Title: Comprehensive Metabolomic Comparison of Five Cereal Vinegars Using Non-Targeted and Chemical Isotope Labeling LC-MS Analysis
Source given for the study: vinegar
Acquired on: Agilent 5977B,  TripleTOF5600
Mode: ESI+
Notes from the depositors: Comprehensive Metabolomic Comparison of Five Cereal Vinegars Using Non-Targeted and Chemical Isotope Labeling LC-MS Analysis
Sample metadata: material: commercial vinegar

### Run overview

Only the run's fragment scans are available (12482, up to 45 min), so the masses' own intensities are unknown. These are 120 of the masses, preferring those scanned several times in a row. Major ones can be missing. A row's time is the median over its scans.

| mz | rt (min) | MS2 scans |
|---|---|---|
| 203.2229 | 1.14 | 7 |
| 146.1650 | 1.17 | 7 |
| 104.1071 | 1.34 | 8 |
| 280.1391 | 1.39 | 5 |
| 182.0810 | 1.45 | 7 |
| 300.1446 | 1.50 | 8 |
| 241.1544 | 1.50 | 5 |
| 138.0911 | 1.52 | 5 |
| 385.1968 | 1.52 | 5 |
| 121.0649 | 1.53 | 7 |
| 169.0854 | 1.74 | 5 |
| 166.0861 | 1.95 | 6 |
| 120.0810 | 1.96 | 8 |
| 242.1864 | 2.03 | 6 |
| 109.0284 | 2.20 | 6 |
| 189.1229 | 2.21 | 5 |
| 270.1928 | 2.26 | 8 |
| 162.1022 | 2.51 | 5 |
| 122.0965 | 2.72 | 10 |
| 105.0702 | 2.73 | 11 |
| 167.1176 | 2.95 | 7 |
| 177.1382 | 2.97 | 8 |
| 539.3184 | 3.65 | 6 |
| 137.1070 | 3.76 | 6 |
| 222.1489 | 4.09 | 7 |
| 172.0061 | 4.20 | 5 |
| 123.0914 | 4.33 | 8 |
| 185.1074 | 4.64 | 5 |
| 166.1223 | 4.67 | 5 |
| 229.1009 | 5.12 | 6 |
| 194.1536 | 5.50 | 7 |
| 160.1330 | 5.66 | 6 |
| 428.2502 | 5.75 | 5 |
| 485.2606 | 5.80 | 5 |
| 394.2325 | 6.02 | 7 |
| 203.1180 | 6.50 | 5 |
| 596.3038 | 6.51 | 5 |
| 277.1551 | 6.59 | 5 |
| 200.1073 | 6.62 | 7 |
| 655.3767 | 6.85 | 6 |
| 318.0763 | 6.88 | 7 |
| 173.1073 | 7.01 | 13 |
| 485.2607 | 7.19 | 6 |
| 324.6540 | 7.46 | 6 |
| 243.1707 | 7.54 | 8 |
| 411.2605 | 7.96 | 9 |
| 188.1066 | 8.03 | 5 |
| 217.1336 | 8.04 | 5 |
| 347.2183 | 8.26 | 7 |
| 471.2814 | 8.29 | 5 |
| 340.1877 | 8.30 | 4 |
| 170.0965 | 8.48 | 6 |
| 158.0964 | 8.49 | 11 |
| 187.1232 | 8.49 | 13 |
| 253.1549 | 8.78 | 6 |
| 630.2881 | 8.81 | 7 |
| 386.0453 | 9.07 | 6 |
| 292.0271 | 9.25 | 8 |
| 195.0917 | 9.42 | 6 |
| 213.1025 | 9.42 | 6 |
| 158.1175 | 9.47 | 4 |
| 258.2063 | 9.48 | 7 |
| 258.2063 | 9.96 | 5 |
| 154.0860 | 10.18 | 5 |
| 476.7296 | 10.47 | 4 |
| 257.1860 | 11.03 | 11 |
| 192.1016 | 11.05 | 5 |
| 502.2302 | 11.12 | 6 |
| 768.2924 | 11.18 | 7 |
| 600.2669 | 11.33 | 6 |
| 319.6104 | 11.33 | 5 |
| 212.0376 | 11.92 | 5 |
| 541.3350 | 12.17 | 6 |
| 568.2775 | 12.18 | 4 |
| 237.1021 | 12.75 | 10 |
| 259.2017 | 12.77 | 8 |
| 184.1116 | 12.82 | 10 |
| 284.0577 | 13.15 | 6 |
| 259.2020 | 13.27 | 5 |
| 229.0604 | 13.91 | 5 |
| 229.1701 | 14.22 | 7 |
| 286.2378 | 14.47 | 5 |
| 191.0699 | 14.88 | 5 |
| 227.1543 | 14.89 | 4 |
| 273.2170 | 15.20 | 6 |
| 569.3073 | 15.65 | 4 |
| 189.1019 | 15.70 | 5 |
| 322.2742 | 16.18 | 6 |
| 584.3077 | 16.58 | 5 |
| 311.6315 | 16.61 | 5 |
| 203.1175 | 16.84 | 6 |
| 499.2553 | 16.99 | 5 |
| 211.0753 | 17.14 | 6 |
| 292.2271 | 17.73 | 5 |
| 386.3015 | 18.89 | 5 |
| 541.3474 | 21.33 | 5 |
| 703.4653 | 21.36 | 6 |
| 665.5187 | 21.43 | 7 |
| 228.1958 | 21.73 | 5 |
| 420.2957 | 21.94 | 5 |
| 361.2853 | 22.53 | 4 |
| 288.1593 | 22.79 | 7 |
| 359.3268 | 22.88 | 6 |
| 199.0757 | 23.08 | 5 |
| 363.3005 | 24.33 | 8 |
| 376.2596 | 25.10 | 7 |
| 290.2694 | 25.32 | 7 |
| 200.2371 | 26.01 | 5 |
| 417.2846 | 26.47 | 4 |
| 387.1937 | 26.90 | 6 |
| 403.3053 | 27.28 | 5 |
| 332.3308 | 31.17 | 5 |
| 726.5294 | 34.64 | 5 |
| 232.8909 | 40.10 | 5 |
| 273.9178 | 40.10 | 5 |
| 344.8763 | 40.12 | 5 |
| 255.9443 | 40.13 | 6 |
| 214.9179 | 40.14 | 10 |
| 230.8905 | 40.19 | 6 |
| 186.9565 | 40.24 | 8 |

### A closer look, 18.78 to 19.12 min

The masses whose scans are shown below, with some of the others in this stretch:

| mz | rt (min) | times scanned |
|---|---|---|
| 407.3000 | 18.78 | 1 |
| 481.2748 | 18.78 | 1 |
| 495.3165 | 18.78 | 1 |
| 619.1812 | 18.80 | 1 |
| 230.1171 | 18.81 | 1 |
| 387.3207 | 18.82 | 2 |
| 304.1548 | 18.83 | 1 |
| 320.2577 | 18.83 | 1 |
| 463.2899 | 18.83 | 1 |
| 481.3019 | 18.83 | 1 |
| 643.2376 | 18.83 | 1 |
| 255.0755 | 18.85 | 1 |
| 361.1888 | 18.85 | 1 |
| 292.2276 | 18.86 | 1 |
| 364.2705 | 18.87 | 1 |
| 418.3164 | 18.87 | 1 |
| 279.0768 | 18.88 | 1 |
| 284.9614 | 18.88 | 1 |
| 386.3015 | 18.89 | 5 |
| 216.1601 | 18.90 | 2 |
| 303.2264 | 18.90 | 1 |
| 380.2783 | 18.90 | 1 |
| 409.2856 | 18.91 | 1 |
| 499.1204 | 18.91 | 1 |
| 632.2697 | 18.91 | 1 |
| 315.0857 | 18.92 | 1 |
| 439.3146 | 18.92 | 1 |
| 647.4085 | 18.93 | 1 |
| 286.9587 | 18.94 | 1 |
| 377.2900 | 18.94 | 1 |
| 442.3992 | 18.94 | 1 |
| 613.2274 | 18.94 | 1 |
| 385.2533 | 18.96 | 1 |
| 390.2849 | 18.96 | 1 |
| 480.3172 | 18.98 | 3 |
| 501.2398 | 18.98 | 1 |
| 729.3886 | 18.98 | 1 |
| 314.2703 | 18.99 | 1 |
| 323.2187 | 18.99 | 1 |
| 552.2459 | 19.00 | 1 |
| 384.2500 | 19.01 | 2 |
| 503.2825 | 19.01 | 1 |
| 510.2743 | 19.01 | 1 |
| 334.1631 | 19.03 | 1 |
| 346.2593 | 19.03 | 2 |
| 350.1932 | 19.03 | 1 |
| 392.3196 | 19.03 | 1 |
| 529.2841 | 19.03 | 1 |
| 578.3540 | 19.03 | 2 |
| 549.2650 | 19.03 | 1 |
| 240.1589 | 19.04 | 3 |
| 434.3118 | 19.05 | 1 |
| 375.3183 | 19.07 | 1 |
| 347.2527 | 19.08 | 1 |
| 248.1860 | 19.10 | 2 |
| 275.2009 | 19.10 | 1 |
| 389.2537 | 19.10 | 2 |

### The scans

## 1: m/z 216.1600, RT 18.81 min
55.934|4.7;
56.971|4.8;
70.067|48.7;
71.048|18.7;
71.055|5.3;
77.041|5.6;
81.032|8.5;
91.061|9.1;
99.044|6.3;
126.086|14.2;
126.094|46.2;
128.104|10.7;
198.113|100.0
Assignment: Tentative composition C11H22NO3+. Much of the strong signal is not assigned to this ion.

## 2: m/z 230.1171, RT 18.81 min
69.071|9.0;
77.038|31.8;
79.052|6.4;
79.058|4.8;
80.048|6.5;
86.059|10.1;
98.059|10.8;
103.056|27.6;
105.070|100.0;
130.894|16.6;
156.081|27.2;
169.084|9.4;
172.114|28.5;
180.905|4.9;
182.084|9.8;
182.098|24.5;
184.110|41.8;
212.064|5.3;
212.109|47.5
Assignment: Tentative composition C14H16NO2+. The call may need more than this one scan. Estimated probability 0.84.
Possible structures for C14H15NO2 [M+H]+ (probability):
- Ganodine, O=Cc1ccc(CO)n1CCc1ccccc1 (0.22)
- O=C(CO)c1cccn1CCc1ccccc1 (in silico) (0.04)
- something else (0.74)
Peaks:
- m/z 105.070 C8H9+ loss of C6H7NO2
- m/z 156.081 C11H10N+ loss of C3H6O2
- m/z 172.114 C12H14N+ loss of C2H2O2
- m/z 182.098 C13H12N+ loss of CH4O2
- m/z 212.109 C14H14NO+ loss of H2O

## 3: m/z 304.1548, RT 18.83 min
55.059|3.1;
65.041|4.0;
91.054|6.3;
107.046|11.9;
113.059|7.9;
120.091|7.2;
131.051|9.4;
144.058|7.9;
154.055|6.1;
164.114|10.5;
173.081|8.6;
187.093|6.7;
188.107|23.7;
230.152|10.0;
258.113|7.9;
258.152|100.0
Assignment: Likely formula C17H21NO4 ([M+H]+, ion C17H22NO4+).

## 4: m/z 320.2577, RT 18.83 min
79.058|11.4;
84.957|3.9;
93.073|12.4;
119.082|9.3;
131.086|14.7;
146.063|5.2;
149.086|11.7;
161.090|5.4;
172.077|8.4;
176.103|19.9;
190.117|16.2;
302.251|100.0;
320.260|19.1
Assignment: Composition C20H34NO2+; not identified further. Estimated probability 0.93.
Peaks:
- m/z 131.086 C10H11+ loss of C10H23NO2
- m/z 302.251 C20H32NO+ loss of H2O
- m/z 320.260 C20H34NO2+ precursor

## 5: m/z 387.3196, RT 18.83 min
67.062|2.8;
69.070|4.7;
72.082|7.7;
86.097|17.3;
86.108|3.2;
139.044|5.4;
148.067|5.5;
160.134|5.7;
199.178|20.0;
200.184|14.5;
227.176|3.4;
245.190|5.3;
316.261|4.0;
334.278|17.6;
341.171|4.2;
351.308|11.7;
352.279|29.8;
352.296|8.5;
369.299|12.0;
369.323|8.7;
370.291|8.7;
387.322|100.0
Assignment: Small ions: 86.097 C5H12N+, 69.070 C5H9+. Often a marker: 86.097 (leucine or isoleucine immonium); isomers are possible. No confident formula. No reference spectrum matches.

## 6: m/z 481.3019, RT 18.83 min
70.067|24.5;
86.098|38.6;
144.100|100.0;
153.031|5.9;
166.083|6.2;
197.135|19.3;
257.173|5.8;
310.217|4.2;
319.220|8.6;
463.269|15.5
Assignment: Tentative composition C24H41N4O6+.

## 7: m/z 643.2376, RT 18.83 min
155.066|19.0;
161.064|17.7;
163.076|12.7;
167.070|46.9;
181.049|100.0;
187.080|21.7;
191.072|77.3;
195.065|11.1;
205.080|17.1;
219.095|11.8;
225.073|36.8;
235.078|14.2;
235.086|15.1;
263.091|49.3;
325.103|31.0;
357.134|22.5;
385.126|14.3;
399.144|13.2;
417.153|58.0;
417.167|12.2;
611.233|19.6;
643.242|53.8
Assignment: Likely formula C33H38O13 ([M+H]+, ion C33H39O13+). Estimated probability 0.89. Likely class: Furanoid lignans.
Possible structures for C33H38O13 [M+H]+ (probability):
- HDPP-syringaresinol, COc1cc(C(=O)C(CO)Oc2c(OC)cc(C3OCC4C(c5cc(OC)c(O)c(OC)c5)OCC34)cc2OC)cc(OC)c1O (in silico) (0.11)
- something else (0.89)
Peaks:
- m/z 163.076 C10H11O2+
- m/z 167.070 C9H11O3+
- m/z 181.049 C9H9O4+
- m/z 191.072 C11H11O3+
- m/z 195.065 C10H11O4+
- m/z 263.091 C14H15O5+
- m/z 357.134 C20H21O6+
- m/z 399.144 C22H23O7+
- m/z 417.153 C22H25O8+
- m/z 643.242 C33H39O13+ precursor

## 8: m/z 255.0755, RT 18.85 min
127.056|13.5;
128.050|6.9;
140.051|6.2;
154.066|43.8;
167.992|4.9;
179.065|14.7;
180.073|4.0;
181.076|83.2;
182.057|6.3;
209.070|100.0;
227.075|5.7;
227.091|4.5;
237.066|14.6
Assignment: Likely formula C14H10N2O3 ([M+H]+, ion C14H11N2O3+). This scan alone may not settle the call. Estimated probability 0.85.
Peaks:
- m/z 128.050 C9H6N+ loss of C5H5NO3
- m/z 154.066 C11H8N+ loss of C3H3NO3
- m/z 181.076 C12H9N2+ loss of C2H2O3
- m/z 237.066 C14H9N2O2+ loss of H2O

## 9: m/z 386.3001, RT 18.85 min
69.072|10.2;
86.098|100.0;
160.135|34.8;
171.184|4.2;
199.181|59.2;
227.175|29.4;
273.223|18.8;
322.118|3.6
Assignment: Likely formula C20H39N3O4 ([M+H]+, ion C20H40N3O4+). Estimated probability 0.98. Likely class: Polypeptides.
Peaks:
- m/z 86.098 C5H12N+
- m/z 160.135 C8H18NO2+
- m/z 199.181 C11H23N2O+ loss of C9H17NO3
- m/z 227.175 C12H23N2O2+ loss of C8H17NO2
- m/z 273.223 C19H29O+

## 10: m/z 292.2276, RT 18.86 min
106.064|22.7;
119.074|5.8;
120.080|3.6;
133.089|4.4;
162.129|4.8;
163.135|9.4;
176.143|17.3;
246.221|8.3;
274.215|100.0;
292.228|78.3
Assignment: Likely formula C18H29NO2 ([M+H]+, ion C18H30NO2+).

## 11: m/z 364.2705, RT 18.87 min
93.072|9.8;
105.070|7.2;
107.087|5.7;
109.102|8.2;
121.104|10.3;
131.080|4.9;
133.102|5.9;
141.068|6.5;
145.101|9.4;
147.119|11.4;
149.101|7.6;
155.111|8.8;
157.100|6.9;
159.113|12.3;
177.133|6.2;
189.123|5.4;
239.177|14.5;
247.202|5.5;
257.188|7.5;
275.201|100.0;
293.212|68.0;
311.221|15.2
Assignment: Small ions: 133.102 C10H13+, 109.102 C8H13+, 105.070 C8H9+. Ranked ion formulas (unconfirmed): C18H38NO6+ 0.16. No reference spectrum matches.

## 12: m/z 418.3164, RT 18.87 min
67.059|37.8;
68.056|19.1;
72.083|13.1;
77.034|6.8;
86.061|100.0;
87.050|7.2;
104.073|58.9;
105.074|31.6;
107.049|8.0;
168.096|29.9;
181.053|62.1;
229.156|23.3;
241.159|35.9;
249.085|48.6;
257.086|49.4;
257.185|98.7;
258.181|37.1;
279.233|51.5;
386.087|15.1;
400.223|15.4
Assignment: Tentative composition C22H44NO6+. Another ion of the same compound would help confirm this.

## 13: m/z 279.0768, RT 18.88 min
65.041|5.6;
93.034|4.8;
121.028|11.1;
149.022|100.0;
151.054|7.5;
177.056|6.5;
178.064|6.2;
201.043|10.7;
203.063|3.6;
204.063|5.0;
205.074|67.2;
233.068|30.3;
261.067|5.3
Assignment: No confident formula. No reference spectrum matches.

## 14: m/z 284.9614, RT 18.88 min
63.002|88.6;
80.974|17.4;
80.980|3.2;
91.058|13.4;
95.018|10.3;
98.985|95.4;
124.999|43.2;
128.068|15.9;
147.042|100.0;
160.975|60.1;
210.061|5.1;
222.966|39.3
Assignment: Tentative composition C6H13Cl3O4P+. The call may need more than this one scan.

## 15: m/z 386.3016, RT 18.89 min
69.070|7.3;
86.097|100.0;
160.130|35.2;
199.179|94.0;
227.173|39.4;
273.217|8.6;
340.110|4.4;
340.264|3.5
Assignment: Small ions: 86.097 C5H12N+, 69.070 C5H9+. Often a marker: 86.097 (leucine or isoleucine immonium); isomers are possible. No confident formula. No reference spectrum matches.

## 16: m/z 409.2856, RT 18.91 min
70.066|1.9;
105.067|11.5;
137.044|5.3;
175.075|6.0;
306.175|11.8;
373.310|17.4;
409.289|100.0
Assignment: Neutral losses: HCl to 373.310. Small ions: 70.066 C4H8N+. No confident formula. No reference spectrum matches.

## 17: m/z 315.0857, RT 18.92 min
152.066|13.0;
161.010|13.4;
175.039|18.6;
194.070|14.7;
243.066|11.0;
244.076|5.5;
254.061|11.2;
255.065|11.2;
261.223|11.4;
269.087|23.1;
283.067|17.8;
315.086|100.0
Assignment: Tentative composition C17H15O6+.

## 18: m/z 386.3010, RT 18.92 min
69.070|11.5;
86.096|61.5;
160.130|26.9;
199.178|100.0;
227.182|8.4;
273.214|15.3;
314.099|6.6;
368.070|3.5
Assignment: Small ions: 86.096 C5H12N+, 69.070 C5H9+. Often a marker: 86.096 (leucine or isoleucine immonium); isomers are possible. No confident formula. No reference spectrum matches.

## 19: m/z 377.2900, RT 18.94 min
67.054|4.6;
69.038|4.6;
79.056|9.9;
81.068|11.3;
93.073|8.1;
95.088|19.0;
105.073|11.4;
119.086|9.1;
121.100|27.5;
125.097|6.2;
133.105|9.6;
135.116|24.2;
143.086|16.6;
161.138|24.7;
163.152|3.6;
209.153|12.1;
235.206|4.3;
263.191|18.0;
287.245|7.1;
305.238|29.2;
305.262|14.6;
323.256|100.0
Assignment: Tentative composition C20H41O6+.

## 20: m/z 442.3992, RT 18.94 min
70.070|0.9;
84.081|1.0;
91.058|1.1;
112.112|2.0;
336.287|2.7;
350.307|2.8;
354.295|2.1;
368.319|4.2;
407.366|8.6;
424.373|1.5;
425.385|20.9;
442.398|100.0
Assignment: Neutral losses: H2O + NH3 to 407.366. Small ions: 112.112 C7H14N+. No confident formula. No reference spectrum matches.

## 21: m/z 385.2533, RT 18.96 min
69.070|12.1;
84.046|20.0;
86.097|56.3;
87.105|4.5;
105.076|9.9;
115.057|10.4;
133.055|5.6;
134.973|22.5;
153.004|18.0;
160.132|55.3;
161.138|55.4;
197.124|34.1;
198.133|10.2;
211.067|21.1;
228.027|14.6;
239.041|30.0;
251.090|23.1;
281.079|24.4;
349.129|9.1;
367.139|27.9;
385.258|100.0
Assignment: Tentative composition C19H34N3O5+. What was isolated is the M+1 isotope of that ion.

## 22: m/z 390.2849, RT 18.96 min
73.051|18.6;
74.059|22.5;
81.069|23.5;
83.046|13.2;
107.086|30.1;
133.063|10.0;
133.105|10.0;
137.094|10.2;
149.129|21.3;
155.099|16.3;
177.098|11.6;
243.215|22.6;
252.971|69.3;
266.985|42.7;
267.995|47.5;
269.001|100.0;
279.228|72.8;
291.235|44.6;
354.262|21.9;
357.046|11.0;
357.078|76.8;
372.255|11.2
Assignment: Small ions: 107.086 C8H11+, 74.059 C3H8NO+. No confident formula. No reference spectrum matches.

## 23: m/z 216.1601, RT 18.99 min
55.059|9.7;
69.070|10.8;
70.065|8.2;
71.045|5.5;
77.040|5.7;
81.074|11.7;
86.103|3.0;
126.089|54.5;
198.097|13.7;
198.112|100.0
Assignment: Tentative composition C11H22NO3+. Much of the strong signal is not assigned to this ion.

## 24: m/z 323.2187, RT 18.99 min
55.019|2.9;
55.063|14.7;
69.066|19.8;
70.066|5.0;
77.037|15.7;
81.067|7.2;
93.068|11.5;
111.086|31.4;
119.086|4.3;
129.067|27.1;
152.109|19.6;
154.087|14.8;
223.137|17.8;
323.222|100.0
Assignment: Small ions: 119.086 C9H11+, 55.019 C3H3O+. No confident formula. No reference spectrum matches.

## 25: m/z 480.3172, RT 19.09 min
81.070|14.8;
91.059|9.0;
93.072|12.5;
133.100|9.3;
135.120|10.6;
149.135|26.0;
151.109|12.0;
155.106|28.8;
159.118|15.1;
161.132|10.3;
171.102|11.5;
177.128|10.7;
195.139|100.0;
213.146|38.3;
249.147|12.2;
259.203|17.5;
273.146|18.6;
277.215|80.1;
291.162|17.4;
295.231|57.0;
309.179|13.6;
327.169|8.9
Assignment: Likely formula C23H42O9 ([M+NH4]+, ion C23H46NO9+).

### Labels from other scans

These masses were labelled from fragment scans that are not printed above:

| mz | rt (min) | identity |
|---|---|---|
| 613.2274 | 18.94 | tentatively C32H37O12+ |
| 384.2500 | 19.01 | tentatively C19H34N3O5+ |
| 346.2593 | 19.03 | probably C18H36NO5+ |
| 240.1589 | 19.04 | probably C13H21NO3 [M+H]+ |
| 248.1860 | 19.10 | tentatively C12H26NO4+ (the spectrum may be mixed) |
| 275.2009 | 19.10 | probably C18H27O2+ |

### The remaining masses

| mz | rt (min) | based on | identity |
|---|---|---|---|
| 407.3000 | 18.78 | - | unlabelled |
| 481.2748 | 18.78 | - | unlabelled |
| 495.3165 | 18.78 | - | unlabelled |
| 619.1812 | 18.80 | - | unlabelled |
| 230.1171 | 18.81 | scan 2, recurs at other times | tentatively C14H16NO2+ (perhaps background, or a peak's tail) |
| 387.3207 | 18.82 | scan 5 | unlabelled |
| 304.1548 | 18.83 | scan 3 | probably C17H21NO4 [M+H]+ |
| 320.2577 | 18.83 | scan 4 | C20H34NO2+ |
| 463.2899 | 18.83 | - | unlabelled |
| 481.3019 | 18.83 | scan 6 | tentatively C24H41N4O6+ |
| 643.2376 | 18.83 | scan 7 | probably C33H38O13 [M+H]+ |
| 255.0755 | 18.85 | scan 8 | probably C14H10N2O3 [M+H]+ |
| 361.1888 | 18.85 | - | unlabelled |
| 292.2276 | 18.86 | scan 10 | probably C18H29NO2 [M+H]+ |
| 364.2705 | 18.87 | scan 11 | unlabelled |
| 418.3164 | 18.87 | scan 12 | tentatively C22H44NO6+ |
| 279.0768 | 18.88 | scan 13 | unlabelled |
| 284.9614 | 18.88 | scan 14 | tentatively C6H13Cl3O4P+ |
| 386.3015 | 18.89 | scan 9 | probably C20H39N3O4 [M+H]+ |
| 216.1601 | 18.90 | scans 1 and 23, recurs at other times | tentatively C11H22NO3+ (the spectrum may be mixed) (perhaps background, or a peak's tail) |
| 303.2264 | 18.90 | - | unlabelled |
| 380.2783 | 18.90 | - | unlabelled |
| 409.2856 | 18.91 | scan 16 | unlabelled |
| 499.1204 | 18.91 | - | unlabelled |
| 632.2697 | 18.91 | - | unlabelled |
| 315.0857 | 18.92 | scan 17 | tentatively C17H15O6+ |
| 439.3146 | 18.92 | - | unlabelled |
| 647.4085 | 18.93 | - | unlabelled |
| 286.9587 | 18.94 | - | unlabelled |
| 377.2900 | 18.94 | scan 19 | tentatively C20H41O6+ |
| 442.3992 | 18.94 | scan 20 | unlabelled |
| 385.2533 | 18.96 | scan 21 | perhaps an isotope peak of C19H34N3O5+ |
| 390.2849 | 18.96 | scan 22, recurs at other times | unlabelled (perhaps background, or a peak's tail) |
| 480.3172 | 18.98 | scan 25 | probably C23H42O9 [M+NH4]+ |
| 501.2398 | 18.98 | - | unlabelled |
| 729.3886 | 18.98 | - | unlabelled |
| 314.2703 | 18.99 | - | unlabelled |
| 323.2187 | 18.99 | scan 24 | unlabelled |
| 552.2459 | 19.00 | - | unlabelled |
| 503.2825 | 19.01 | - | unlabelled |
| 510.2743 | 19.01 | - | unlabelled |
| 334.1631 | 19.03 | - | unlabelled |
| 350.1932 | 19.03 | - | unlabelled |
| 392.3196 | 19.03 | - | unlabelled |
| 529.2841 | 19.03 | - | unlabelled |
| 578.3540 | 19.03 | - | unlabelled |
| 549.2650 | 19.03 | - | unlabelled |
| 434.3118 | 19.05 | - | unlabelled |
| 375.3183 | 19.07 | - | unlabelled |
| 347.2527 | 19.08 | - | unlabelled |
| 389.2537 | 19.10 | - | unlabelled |